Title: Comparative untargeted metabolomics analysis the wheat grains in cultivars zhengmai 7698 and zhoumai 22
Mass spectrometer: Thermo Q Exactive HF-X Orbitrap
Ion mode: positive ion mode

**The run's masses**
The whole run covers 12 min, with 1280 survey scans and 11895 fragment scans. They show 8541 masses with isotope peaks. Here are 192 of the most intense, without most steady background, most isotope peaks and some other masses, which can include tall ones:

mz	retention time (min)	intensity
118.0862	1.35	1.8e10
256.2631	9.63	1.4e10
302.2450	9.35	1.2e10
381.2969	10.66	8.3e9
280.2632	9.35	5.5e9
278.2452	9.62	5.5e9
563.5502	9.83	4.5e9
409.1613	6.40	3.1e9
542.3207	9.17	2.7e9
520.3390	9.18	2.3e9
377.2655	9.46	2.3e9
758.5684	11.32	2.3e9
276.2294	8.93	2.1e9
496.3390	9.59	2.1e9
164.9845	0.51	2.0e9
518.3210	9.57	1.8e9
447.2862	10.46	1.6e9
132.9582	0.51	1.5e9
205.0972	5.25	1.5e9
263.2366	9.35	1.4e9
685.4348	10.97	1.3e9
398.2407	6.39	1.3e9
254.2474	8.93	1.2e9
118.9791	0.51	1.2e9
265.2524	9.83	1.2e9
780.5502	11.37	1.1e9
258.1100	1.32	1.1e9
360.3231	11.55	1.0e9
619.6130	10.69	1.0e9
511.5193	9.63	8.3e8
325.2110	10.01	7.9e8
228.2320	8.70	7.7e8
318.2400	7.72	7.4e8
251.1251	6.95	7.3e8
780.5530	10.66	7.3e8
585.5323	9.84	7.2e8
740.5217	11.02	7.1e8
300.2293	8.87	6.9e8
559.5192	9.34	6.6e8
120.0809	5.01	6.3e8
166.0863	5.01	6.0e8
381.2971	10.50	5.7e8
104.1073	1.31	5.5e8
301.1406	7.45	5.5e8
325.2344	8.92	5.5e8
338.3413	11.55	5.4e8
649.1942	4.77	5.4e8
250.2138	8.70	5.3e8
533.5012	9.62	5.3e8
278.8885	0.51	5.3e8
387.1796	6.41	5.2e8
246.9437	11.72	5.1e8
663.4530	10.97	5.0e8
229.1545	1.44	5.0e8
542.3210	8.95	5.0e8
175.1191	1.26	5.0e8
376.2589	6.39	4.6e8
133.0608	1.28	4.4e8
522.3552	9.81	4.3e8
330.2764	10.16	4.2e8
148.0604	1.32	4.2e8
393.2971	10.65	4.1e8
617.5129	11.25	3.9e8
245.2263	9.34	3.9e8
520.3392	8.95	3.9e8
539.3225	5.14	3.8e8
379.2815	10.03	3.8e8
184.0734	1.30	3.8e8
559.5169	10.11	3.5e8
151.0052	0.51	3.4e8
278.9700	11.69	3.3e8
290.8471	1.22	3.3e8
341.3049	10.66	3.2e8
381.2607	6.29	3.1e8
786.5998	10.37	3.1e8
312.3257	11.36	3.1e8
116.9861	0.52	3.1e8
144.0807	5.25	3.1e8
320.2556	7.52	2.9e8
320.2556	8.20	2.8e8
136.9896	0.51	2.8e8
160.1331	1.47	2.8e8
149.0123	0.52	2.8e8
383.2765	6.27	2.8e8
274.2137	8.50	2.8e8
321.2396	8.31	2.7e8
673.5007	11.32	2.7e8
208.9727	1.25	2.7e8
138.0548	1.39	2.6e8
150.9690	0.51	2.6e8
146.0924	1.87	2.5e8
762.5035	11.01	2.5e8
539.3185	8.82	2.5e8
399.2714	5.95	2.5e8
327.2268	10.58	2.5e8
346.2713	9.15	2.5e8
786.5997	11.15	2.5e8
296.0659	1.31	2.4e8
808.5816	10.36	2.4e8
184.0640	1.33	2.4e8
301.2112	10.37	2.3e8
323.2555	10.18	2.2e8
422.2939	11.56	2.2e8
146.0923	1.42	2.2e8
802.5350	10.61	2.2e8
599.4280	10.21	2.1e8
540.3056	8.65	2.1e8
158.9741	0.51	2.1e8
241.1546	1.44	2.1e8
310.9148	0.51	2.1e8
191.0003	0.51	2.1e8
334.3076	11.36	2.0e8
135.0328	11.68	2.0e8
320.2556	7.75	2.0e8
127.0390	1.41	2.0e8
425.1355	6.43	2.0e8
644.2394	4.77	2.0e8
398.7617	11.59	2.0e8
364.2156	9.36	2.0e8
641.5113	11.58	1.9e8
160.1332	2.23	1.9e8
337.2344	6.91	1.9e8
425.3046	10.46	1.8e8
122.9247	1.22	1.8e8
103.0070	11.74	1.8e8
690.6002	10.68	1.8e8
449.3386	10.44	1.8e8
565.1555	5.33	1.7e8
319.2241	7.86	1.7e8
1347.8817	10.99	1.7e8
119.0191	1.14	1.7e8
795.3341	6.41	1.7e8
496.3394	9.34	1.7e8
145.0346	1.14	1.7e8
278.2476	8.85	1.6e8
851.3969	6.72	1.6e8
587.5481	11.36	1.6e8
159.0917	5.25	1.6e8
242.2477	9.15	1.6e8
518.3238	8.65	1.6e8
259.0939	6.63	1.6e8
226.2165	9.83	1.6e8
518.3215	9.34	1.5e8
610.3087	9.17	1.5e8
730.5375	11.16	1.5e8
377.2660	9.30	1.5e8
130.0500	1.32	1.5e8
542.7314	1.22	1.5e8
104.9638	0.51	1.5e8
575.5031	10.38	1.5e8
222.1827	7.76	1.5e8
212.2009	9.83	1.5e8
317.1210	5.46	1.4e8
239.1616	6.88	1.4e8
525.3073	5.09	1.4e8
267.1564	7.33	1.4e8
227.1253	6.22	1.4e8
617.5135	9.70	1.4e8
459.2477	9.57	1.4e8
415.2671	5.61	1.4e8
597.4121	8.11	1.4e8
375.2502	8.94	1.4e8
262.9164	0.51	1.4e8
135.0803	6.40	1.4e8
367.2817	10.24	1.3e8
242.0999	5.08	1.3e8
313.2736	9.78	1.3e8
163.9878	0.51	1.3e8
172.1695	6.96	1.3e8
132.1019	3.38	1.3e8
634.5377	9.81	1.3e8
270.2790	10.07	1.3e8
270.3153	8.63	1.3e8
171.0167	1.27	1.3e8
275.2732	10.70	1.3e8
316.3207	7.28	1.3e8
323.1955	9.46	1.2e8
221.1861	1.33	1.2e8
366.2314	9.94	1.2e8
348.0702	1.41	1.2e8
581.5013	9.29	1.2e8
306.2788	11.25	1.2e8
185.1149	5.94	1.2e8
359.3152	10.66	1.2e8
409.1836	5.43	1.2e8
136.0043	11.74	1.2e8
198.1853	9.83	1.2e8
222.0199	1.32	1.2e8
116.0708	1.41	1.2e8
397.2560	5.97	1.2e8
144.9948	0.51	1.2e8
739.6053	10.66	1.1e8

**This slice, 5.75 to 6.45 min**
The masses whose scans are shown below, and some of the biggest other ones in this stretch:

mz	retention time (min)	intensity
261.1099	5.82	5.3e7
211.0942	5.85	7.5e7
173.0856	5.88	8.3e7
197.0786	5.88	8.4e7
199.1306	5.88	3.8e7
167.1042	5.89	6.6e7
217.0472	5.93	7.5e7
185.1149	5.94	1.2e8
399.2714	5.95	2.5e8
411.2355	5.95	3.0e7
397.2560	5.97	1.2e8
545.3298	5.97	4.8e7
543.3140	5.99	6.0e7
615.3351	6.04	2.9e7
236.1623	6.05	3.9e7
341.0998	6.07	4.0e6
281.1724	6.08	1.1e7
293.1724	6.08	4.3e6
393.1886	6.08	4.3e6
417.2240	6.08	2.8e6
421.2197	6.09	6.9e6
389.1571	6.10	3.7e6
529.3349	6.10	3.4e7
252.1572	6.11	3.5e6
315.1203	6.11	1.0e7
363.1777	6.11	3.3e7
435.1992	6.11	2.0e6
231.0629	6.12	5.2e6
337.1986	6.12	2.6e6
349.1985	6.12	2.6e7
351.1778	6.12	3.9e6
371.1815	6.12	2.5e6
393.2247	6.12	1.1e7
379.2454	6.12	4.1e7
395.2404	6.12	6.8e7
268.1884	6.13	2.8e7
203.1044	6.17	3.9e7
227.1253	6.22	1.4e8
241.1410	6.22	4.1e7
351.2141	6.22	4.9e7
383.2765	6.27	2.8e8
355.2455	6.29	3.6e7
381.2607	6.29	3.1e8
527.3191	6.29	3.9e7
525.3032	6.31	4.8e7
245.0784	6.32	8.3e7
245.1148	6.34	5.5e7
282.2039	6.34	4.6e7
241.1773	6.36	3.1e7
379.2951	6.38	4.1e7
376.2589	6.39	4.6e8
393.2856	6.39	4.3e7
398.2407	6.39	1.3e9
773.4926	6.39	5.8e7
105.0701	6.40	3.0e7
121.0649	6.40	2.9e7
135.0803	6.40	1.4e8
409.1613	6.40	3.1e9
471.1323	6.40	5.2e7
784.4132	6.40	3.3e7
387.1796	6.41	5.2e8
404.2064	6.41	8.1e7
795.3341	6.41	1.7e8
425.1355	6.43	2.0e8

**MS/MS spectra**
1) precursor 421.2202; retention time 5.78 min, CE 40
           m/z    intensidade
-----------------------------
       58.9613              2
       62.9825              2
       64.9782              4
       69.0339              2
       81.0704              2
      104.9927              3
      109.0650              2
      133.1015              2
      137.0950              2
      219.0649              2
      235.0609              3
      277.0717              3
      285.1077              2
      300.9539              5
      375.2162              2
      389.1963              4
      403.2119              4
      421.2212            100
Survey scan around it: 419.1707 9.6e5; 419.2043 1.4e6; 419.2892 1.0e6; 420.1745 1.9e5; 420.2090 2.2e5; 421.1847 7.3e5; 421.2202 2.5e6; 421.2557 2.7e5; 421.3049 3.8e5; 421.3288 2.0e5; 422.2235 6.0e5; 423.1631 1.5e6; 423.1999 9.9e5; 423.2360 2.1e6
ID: Tentative composition C21H34NaO7+. Another ion of the same compound would help confirm this.

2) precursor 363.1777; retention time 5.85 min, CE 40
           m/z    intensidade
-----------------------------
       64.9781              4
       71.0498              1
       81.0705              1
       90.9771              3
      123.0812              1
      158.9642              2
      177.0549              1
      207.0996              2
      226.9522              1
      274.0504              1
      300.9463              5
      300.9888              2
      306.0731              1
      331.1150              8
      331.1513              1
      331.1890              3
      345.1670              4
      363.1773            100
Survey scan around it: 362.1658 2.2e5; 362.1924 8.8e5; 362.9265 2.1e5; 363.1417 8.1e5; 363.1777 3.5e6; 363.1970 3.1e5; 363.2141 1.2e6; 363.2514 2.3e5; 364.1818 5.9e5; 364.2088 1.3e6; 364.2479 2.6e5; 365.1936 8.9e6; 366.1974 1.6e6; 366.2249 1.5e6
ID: Tentative composition C18H28NaO6+.

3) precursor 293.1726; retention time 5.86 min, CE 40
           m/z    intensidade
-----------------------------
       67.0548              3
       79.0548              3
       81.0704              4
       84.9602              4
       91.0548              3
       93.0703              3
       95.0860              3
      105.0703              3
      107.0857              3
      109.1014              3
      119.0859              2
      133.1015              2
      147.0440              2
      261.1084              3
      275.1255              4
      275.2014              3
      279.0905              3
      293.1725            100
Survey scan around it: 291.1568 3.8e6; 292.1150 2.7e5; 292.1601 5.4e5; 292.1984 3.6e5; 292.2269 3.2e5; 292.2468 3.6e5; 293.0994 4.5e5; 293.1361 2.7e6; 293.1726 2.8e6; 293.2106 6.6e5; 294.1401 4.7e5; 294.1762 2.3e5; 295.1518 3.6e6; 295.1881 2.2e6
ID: C15H26NaO4+; most likely C15H26O4 as [M+Na]+. No structure assigned. This scan alone may not settle the call. The spectrum may be mixed.
Peaks: 293.1725 precursor; 133.1015 C10H13+; 119.0859 C9H11+; 109.1014 C8H13+ (loss of C7H13NaO4); 107.0857 C8H11+ (loss of C7H15NaO4); 105.0703 C8H9+; 95.0860 C7H11+ (loss of C8H15NaO4); 93.0703 C7H9+; 91.0548 C7H7+; 81.0704 C6H9+; 79.0548 C6H7+; 67.0548 C5H7+

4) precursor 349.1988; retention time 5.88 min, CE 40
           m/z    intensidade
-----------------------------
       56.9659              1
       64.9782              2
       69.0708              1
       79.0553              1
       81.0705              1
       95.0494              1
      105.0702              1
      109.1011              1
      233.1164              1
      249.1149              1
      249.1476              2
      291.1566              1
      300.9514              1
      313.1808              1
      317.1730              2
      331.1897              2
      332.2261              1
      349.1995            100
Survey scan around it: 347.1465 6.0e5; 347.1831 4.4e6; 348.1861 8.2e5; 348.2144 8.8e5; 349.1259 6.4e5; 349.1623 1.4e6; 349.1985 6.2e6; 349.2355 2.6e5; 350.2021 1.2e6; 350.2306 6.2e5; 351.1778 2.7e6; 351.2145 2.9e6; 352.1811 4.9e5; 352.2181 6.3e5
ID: C18H30NaO5+; most likely C18H30O5 as [M+Na]+. No structure assigned.
Peaks: 349.1995 precursor; 331.1897 C18H28NaO4+ (loss of H2O); 317.1730 C17H26NaO4+ (loss of CH4O); 291.1566 C15H24NaO4+ (loss of C3H6O); 249.1476 C13H22NaO3+ (loss of C5H8O2); 233.1164 C12H18NaO3+ (loss of C6H12O2); 109.1011 C8H13+; 105.0702 C8H9+; 95.0494 C6H7O+; 81.0705 C6H9+; 79.0553 C6H7+; 69.0708 C5H9+

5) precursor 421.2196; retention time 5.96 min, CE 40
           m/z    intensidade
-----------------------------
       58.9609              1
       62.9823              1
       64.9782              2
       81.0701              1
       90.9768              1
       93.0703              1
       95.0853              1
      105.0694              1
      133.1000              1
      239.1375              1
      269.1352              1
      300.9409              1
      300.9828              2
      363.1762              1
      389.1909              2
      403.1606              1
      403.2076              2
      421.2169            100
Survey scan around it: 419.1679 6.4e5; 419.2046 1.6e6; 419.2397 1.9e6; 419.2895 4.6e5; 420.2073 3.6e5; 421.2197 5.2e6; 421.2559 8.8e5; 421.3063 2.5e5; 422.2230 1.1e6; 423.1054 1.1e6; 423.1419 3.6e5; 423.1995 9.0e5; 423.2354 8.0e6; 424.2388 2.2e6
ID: Small ions: 105.0694 C8H9+, 95.0853 C7H11+, 93.0703 C7H9+, 81.0701 C6H9+. No confident formula. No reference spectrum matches.

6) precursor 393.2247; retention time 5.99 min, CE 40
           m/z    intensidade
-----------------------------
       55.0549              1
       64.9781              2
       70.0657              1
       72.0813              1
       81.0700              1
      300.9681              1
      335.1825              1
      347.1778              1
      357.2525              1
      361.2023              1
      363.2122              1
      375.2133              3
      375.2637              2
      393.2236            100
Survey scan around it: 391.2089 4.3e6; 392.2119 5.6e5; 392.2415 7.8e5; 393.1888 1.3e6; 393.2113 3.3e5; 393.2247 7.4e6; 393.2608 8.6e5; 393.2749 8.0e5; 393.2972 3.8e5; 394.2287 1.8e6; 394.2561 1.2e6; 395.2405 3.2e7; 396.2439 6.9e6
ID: Small ions: 81.0700 C6H9+, 72.0813 C4H10N+, 70.0657 C4H8N+, 55.0549 C4H7+. Commonly read as 70.0657 (proline immonium), though other structures fit. No confident formula. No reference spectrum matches.

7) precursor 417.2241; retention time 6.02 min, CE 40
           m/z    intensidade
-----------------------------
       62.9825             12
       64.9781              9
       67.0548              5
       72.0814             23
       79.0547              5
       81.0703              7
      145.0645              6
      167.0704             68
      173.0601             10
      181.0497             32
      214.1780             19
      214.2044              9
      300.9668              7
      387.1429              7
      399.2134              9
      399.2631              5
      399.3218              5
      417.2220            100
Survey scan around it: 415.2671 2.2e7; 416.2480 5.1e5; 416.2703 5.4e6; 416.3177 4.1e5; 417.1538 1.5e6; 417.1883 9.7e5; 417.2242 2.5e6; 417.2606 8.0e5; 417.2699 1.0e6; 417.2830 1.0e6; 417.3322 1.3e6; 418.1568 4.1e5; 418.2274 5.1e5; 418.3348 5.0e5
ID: Small ions: 81.0703 C6H9+, 79.0547 C6H7+, 72.0814 C4H10N+, 67.0548 C5H7+. No confident formula. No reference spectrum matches. The spectrum may be mixed.

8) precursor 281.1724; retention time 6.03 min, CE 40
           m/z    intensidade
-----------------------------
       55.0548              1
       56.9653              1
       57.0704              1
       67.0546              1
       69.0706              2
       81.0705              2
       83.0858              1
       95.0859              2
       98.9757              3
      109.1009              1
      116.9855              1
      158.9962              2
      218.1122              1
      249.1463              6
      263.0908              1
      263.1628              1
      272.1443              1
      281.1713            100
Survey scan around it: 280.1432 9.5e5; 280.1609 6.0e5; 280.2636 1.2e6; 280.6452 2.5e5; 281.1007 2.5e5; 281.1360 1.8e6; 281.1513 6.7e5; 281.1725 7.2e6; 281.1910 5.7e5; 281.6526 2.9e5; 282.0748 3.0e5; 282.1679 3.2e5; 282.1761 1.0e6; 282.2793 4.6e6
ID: Mass differences fit H2O to 263.1628, CH4O to 249.1463. Small ions: 109.1009 C8H13+, 95.0859 C7H11+, 83.0858 C6H11+, 81.0705 C6H9+, 69.0706 C5H9+, 67.0546 C5H7+, 57.0704 C4H9+, 55.0548 C4H7+. No confident formula. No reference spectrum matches.

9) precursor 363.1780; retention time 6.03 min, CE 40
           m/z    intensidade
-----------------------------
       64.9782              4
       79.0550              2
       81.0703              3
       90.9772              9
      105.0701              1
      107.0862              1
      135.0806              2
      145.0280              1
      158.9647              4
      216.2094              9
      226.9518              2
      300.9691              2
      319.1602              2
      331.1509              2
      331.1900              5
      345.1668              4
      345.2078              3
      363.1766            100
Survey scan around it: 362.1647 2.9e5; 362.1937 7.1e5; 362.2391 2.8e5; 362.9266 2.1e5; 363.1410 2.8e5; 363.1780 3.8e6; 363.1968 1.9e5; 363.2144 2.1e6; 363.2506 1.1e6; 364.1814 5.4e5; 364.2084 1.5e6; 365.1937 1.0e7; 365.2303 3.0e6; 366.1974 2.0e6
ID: Tentative composition C18H28NaO6+. The spectrum may be mixed.

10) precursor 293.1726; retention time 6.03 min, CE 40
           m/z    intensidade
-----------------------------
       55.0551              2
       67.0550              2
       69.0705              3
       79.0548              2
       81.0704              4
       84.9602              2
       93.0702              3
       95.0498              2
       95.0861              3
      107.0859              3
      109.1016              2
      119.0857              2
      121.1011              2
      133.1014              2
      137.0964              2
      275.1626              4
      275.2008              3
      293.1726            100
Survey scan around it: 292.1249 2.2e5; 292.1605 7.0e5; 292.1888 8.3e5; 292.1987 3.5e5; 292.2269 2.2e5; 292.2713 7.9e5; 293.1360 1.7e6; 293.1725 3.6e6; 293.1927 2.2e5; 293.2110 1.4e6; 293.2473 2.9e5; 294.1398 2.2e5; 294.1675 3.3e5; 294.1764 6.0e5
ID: C15H26NaO4+; most likely C15H26O4 as [M+Na]+. No structure assigned. The spectrum may be mixed.
Peaks: 293.1726 precursor; 275.1626 C15H24NaO3+ (loss of H2O); 137.0964 C9H13O+ (loss of C6H13NaO3); 133.1014 C10H13+; 121.1011 C9H13+ (loss of C6H13NaO4); 119.0857 C9H11+; 109.1016 C8H13+ (loss of C7H13NaO4); 107.0859 C8H11+ (loss of C7H15NaO4); 95.0861 C7H11+ (loss of C8H15NaO4); 95.0498 C6H7O+ (loss of C9H19NaO3); 93.0702 C7H9+; 81.0704 C6H9+; 79.0548 C6H7+; 69.0705 C5H9+; 67.0550 C5H7+; 55.0551 C4H7+

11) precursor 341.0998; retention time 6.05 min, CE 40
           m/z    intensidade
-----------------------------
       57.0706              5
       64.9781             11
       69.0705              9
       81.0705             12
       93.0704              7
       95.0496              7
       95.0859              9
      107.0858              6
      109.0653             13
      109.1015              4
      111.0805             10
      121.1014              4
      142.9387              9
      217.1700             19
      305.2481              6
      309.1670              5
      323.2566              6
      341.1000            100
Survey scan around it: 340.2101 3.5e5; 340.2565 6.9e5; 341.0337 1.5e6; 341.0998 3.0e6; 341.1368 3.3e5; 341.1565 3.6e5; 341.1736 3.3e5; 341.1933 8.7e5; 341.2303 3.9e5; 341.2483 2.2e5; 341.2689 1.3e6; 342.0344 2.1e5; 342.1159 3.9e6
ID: C17H18NaO6+; most likely C17H18O6 as [M+Na]+. No structure assigned. The spectrum may be mixed.
Peaks: 341.1000 precursor; 121.1014 C9H13+; 111.0805 C7H11O+; 109.1015 C8H13+; 109.0653 C7H9O+; 107.0858 C8H11+; 95.0859 C7H11+; 95.0496 C6H7O+; 93.0704 C7H9+; 81.0705 C6H9+; 69.0705 C5H9+; 57.0706 C4H9+

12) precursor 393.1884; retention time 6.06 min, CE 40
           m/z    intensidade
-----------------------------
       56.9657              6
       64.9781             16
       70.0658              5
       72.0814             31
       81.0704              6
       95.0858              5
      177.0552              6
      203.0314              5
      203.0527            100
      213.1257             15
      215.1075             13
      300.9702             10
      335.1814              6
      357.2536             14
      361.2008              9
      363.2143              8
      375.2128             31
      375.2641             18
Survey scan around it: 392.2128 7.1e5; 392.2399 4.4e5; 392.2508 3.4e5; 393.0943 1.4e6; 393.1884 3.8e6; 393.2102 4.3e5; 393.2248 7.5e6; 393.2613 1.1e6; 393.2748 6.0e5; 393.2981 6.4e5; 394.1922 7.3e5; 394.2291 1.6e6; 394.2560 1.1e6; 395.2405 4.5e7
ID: The ion is C19H30NaO7+. Another ion of the same compound would help confirm this.
Peaks: 215.1075 C14H15O2+; 213.1257 C13H18NaO+ (loss of C6H12O6); 203.0527 C6H12NaO6+ (loss of C13H18O); 203.0314 C9H8NaO4+ (loss of C10H22O3); 177.0552 C10H9O3+; 95.0858 C7H11+; 81.0704 C6H9+

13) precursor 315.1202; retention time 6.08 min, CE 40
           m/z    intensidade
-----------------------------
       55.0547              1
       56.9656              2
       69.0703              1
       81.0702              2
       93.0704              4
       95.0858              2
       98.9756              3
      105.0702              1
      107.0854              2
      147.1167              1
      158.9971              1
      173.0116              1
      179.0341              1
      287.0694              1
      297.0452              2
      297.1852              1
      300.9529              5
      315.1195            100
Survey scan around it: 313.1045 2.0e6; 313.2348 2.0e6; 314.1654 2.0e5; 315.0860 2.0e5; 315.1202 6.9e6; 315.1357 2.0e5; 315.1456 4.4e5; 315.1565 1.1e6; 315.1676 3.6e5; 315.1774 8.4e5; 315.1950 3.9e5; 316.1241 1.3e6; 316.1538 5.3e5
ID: Tentative composition C16H20NaO5+. Another ion of the same compound would help confirm this.

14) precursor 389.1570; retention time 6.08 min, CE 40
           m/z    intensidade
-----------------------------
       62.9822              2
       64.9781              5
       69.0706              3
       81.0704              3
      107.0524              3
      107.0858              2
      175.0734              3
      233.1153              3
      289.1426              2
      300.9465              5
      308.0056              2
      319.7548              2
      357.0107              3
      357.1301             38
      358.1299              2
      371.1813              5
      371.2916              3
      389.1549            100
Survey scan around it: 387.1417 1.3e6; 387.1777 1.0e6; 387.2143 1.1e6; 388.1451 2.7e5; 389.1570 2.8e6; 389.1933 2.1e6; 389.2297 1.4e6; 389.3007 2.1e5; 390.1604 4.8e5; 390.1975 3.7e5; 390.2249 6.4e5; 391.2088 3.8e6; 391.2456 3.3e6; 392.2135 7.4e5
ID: Small ions: 107.0858 C8H11+, 81.0704 C6H9+, 69.0706 C5H9+. Candidate ion formulas, none certain: C19H26NaO7+, score 0.17. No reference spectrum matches. The spectrum may be mixed.

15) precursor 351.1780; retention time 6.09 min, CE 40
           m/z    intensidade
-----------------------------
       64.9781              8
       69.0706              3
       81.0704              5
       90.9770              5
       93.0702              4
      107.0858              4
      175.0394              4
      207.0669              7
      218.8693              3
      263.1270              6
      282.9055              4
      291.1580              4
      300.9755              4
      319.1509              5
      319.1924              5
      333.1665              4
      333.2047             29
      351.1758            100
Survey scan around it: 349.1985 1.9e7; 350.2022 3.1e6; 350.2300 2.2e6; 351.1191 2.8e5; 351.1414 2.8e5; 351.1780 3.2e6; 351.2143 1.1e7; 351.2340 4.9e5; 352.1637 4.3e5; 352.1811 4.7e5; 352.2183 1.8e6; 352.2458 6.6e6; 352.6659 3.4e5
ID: Small ions: 107.0858 C8H11+, 93.0702 C7H9+, 81.0704 C6H9+, 69.0706 C5H9+. No confident formula. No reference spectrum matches. The spectrum may be mixed.

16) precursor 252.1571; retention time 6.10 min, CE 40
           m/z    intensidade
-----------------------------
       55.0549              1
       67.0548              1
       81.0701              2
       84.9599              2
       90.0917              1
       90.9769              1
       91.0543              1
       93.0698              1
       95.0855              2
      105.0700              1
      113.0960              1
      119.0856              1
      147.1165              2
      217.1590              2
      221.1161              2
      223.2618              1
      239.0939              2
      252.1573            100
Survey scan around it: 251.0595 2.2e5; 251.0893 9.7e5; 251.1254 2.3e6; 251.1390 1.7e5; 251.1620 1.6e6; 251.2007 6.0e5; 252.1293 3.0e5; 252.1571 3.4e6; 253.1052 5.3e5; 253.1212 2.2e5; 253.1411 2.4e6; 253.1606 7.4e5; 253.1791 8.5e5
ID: Tentative composition C12H23NNaO3+. Another ion of the same compound would help confirm this.
Peaks: 252.1573 precursor; 221.1161 C11H18NaO3+ (loss of CH5N); 147.1165 C11H15+; 119.0856 C9H11+; 113.0960 C7H13O+ (loss of C5H10NNaO2); 105.0700 C8H9+; 95.0855 C7H11+ (loss of C5H12NNaO3); 93.0698 C7H9+; 91.0543 C7H7+; 90.0917 C4H12NO+ (loss of C8H11NaO2); 81.0701 C6H9+ (loss of C6H14NNaO3); 67.0548 C5H7+ (loss of C7H16NNaO3); 55.0549 C4H7+ (loss of C8H16NNaO3)

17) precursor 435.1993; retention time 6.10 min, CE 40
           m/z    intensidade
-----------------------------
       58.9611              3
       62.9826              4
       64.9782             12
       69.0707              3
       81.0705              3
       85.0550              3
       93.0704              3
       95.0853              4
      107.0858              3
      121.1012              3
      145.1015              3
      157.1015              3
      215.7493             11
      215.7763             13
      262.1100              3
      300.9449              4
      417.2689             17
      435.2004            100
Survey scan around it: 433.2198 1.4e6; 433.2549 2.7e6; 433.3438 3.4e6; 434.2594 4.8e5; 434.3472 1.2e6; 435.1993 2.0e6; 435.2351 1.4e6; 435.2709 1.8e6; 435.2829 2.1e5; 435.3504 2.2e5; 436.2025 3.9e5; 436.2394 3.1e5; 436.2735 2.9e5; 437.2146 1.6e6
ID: Small ions: 157.1015 C12H13+, 145.1015 C11H13+, 121.1012 C9H13+, 107.0858 C8H11+, 95.0853 C7H11+, 93.0704 C7H9+, 81.0705 C6H9+, 69.0707 C5H9+. No confident formula. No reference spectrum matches. The spectrum may be mixed.

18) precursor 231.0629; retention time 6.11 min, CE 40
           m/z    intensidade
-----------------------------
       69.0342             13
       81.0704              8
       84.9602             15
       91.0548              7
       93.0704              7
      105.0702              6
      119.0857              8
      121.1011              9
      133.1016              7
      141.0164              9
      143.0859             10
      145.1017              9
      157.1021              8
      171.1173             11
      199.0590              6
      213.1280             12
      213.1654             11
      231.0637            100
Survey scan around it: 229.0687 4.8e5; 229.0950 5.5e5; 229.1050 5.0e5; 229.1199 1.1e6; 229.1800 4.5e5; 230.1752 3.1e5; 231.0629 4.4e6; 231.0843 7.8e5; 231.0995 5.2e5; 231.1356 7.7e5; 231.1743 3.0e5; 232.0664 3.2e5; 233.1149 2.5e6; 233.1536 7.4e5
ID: Small ions: 119.0857 C9H11+, 105.0702 C8H9+, 93.0704 C7H9+, 91.0548 C7H7+, 81.0704 C6H9+, 69.0342 C4H5O+. Commonly read as 91.0548 (benzyl or tropylium), though other structures fit. No confident formula. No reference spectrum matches.

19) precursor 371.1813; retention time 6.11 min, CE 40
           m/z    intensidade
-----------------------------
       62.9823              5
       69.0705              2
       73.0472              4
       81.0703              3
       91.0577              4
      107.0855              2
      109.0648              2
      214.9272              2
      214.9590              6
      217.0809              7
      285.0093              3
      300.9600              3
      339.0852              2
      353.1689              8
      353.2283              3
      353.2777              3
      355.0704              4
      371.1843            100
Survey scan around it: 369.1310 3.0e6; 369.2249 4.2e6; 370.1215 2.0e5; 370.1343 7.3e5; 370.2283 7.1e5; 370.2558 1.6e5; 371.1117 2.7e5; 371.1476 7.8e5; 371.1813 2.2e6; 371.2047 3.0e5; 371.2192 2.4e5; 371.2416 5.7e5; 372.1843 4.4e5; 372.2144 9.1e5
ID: This mass peaks at the same time as that of scan 4, and the two masses fit one molecule, C18H30O5, as [M+Na]+ there and [M+2Na-H]+ here. From this scan alone: Small ions: 107.0855 C8H11+, 81.0703 C6H9+, 69.0705 C5H9+. No confident formula. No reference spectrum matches.

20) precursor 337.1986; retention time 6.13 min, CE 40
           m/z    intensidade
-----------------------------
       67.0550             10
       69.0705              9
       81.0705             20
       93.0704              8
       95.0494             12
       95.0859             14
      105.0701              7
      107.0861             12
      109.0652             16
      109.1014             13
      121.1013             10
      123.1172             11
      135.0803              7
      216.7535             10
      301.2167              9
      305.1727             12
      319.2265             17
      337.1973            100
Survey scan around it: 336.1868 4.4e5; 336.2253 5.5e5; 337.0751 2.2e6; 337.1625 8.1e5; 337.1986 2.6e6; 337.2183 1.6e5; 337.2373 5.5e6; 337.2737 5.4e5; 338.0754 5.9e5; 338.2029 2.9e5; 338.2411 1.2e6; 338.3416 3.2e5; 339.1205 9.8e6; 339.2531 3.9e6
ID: Mass differences fit CH4O to 305.1727. Small ions: 123.1172 C9H15+, 121.1013 C9H13+, 109.1014 C8H13+, 109.0652 C7H9O+, 107.0861 C8H11+, 105.0701 C8H9+, 95.0859 C7H11+, 95.0494 C6H7O+, 93.0704 C7H9+, 81.0705 C6H9+, 69.0705 C5H9+, 67.0550 C5H7+. No confident formula. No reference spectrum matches. The spectrum may be mixed.

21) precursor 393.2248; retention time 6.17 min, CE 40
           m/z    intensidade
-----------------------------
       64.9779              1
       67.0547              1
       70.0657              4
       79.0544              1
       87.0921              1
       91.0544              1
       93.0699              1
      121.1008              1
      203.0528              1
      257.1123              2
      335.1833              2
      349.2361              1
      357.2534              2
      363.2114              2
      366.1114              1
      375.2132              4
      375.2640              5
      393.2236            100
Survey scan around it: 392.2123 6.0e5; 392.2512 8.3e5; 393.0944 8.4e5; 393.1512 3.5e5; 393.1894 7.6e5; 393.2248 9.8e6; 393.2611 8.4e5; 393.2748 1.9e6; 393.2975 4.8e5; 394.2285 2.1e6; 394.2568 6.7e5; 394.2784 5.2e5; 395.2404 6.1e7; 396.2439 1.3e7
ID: Mass differences fit CO2 to 349.2361. Small ions: 121.1008 C9H13+, 93.0699 C7H9+, 91.0544 C7H7+, 87.0921 C4H11N2+, 79.0544 C6H7+, 70.0657 C4H8N+, 67.0547 C5H7+. Commonly read as 91.0544 (benzyl or tropylium), 70.0657 (proline immonium), though other structures fit. No confident formula. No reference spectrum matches.

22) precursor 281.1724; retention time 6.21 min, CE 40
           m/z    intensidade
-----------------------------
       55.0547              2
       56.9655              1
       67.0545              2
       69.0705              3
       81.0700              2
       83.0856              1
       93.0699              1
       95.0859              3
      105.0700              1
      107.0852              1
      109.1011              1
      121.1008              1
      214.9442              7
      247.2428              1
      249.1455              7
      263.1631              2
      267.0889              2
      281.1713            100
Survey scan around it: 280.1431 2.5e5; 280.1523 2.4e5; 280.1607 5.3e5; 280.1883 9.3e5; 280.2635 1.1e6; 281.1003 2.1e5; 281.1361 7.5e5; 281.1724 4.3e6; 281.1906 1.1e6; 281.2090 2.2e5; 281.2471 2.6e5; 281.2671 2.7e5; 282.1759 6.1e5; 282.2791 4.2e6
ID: Mass differences fit H2O to 263.1631. Small ions: 121.1008 C9H13+, 109.1011 C8H13+, 107.0852 C8H11+, 95.0859 C7H11+, 83.0856 C6H11+, 81.0700 C6H9+, 69.0705 C5H9+, 67.0545 C5H7+, 55.0547 C4H7+. No confident formula. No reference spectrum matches.

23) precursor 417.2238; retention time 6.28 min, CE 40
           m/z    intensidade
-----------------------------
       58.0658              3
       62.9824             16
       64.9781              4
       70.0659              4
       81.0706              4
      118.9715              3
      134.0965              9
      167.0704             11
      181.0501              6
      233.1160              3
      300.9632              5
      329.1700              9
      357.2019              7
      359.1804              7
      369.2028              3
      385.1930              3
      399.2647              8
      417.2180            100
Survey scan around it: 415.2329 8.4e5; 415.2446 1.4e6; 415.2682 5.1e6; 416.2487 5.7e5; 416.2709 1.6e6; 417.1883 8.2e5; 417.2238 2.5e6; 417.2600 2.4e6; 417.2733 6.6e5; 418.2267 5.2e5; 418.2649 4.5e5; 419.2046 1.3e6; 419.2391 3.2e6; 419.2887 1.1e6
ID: Small ions: 134.0965 C9H12N+, 81.0706 C6H9+, 70.0659 C4H8N+, 58.0658 C3H8N+. Commonly read as 70.0659 (proline immonium), though other structures fit. No confident formula. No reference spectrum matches. The spectrum may be mixed.

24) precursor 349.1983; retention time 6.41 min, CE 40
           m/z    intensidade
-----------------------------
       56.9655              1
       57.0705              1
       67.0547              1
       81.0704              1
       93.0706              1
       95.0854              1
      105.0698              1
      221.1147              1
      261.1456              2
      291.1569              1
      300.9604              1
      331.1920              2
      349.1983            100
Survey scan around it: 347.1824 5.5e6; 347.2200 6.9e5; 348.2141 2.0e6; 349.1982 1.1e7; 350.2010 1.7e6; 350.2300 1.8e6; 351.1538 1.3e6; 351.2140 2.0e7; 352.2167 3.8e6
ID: Tentative composition C18H30NaO5+.
Possible structures for C18H30O5 [M+Na]+ (probability): 2,3-Dinor-PGE1, CCCCCC(O)C=CC1C(O)CC(=O)C1CCCCC(=O)O: 0.04; CCC1C(=O)CC(O)C1C=CC(O)CCCCCCCC(=O)O: 0.04; 9-epi-9-E1t-PhytoP, CCC1C(O)CC(=O)C1C=CC(O)CCCCCCCC(=O)O: 0.03; none of these: 0.89
Peaks: 349.1983 precursor; 291.1569 C15H24NaO4+ (loss of C3H6O); 261.1456 C14H22NaO3+ (loss of C4H8O2); 221.1147 C11H18NaO3+ (loss of C7H12O2); 105.0698 C8H9+; 95.0854 C7H11+; 93.0706 C7H9+; 81.0704 C6H9+; 67.0547 C5H7+; 57.0705 C4H9+

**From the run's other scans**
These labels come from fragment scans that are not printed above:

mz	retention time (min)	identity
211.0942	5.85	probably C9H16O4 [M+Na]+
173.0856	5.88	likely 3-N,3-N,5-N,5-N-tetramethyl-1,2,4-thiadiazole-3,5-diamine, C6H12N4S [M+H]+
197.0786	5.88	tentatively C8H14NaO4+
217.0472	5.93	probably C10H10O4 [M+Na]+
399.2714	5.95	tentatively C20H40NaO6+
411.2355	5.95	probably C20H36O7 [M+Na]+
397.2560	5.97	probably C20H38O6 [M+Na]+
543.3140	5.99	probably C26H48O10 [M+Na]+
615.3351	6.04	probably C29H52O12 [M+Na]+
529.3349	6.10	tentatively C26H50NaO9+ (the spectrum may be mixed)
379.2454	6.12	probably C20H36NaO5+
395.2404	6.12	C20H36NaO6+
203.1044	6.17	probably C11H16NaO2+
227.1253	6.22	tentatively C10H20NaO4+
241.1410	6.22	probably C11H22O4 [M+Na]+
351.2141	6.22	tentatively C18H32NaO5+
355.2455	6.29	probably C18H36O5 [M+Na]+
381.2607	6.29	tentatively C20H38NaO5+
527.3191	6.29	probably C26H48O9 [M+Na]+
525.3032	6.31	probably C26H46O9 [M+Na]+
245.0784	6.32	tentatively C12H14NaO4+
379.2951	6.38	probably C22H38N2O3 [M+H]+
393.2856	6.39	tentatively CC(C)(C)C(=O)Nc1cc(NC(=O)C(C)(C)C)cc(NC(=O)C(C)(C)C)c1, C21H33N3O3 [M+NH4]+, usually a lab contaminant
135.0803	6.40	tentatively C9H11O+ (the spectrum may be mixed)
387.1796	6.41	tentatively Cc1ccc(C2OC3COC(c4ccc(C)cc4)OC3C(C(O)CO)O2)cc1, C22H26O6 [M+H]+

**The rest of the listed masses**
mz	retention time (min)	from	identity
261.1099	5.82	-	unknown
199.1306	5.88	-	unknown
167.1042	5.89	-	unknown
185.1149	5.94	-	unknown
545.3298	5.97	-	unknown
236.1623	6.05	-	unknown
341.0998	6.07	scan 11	probably C17H18O6 [M+Na]+ (the spectrum may be mixed)
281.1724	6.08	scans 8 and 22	unknown
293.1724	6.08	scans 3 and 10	probably C15H26O4 [M+Na]+ (the spectrum may be mixed)
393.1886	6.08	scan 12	probably C19H30NaO7+
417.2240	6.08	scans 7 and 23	unknown
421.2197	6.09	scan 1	tentatively C21H34NaO7+
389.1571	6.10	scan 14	unknown
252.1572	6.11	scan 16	tentatively C12H23NNaO3+
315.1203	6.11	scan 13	tentatively C16H20NaO5+
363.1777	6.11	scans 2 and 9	tentatively C18H28NaO6+
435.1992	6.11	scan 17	unknown
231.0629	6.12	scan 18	unknown
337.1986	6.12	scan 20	unknown
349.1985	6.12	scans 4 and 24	probably C18H30O5 [M+Na]+
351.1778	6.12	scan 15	unknown
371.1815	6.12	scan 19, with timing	probably [M+2Na-H]+ of the molecule that gives 349.1985 (C18H30O5)
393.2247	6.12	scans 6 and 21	unknown
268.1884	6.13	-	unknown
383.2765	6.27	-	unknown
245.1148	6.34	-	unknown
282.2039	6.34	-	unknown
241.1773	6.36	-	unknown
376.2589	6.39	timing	probably [M+H]+ of the molecule that gives 393.2856 (C21H33N3O3), usually a lab contaminant
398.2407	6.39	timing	probably [M+Na]+ of the molecule that gives 393.2856 (C21H33N3O3), usually a lab contaminant
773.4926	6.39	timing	probably [2M+Na]+ of the molecule that gives 393.2856 (C21H33N3O3), usually a lab contaminant
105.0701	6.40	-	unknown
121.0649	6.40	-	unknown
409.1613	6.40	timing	probably [M+Na]+ of the molecule that gives 387.1796 (C22H26O6)
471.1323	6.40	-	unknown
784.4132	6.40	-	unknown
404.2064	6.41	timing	probably [M+NH4]+ of the molecule that gives 387.1796 (C22H26O6)
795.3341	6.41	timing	probably [2M+Na]+ of the molecule that gives 387.1796 (C22H26O6)
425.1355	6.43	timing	probably [M+K]+ of the molecule that gives 387.1796 (C22H26O6)

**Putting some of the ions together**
- At 6.12 min, 2 masses probably come from one molecule, C18H30O5: 349.1985 [M+Na]+ and 371.1815 [M+2Na-H]+.
- At 6.39 min, 4 masses probably come from one molecule, tentatively CC(C)(C)C(=O)Nc1cc(NC(=O)C(C)(C)C)cc(NC(=O)C(C)(C)C)c1 (C21H33N3O3), usually a lab contaminant: 393.2856 [M+NH4]+, 376.2589 [M+H]+, 398.2407 [M+Na]+ and 773.4926 [2M+Na]+.
- At 6.41 min, 5 masses probably come from one molecule, tentatively Cc1ccc(C2OC3COC(c4ccc(C)cc4)OC3C(C(O)CO)O2)cc1 (C22H26O6): 387.1796 [M+H]+, 409.1613 [M+Na]+, 404.2064 [M+NH4]+, 425.1355 [M+K]+ and 795.3341 [2M+Na]+.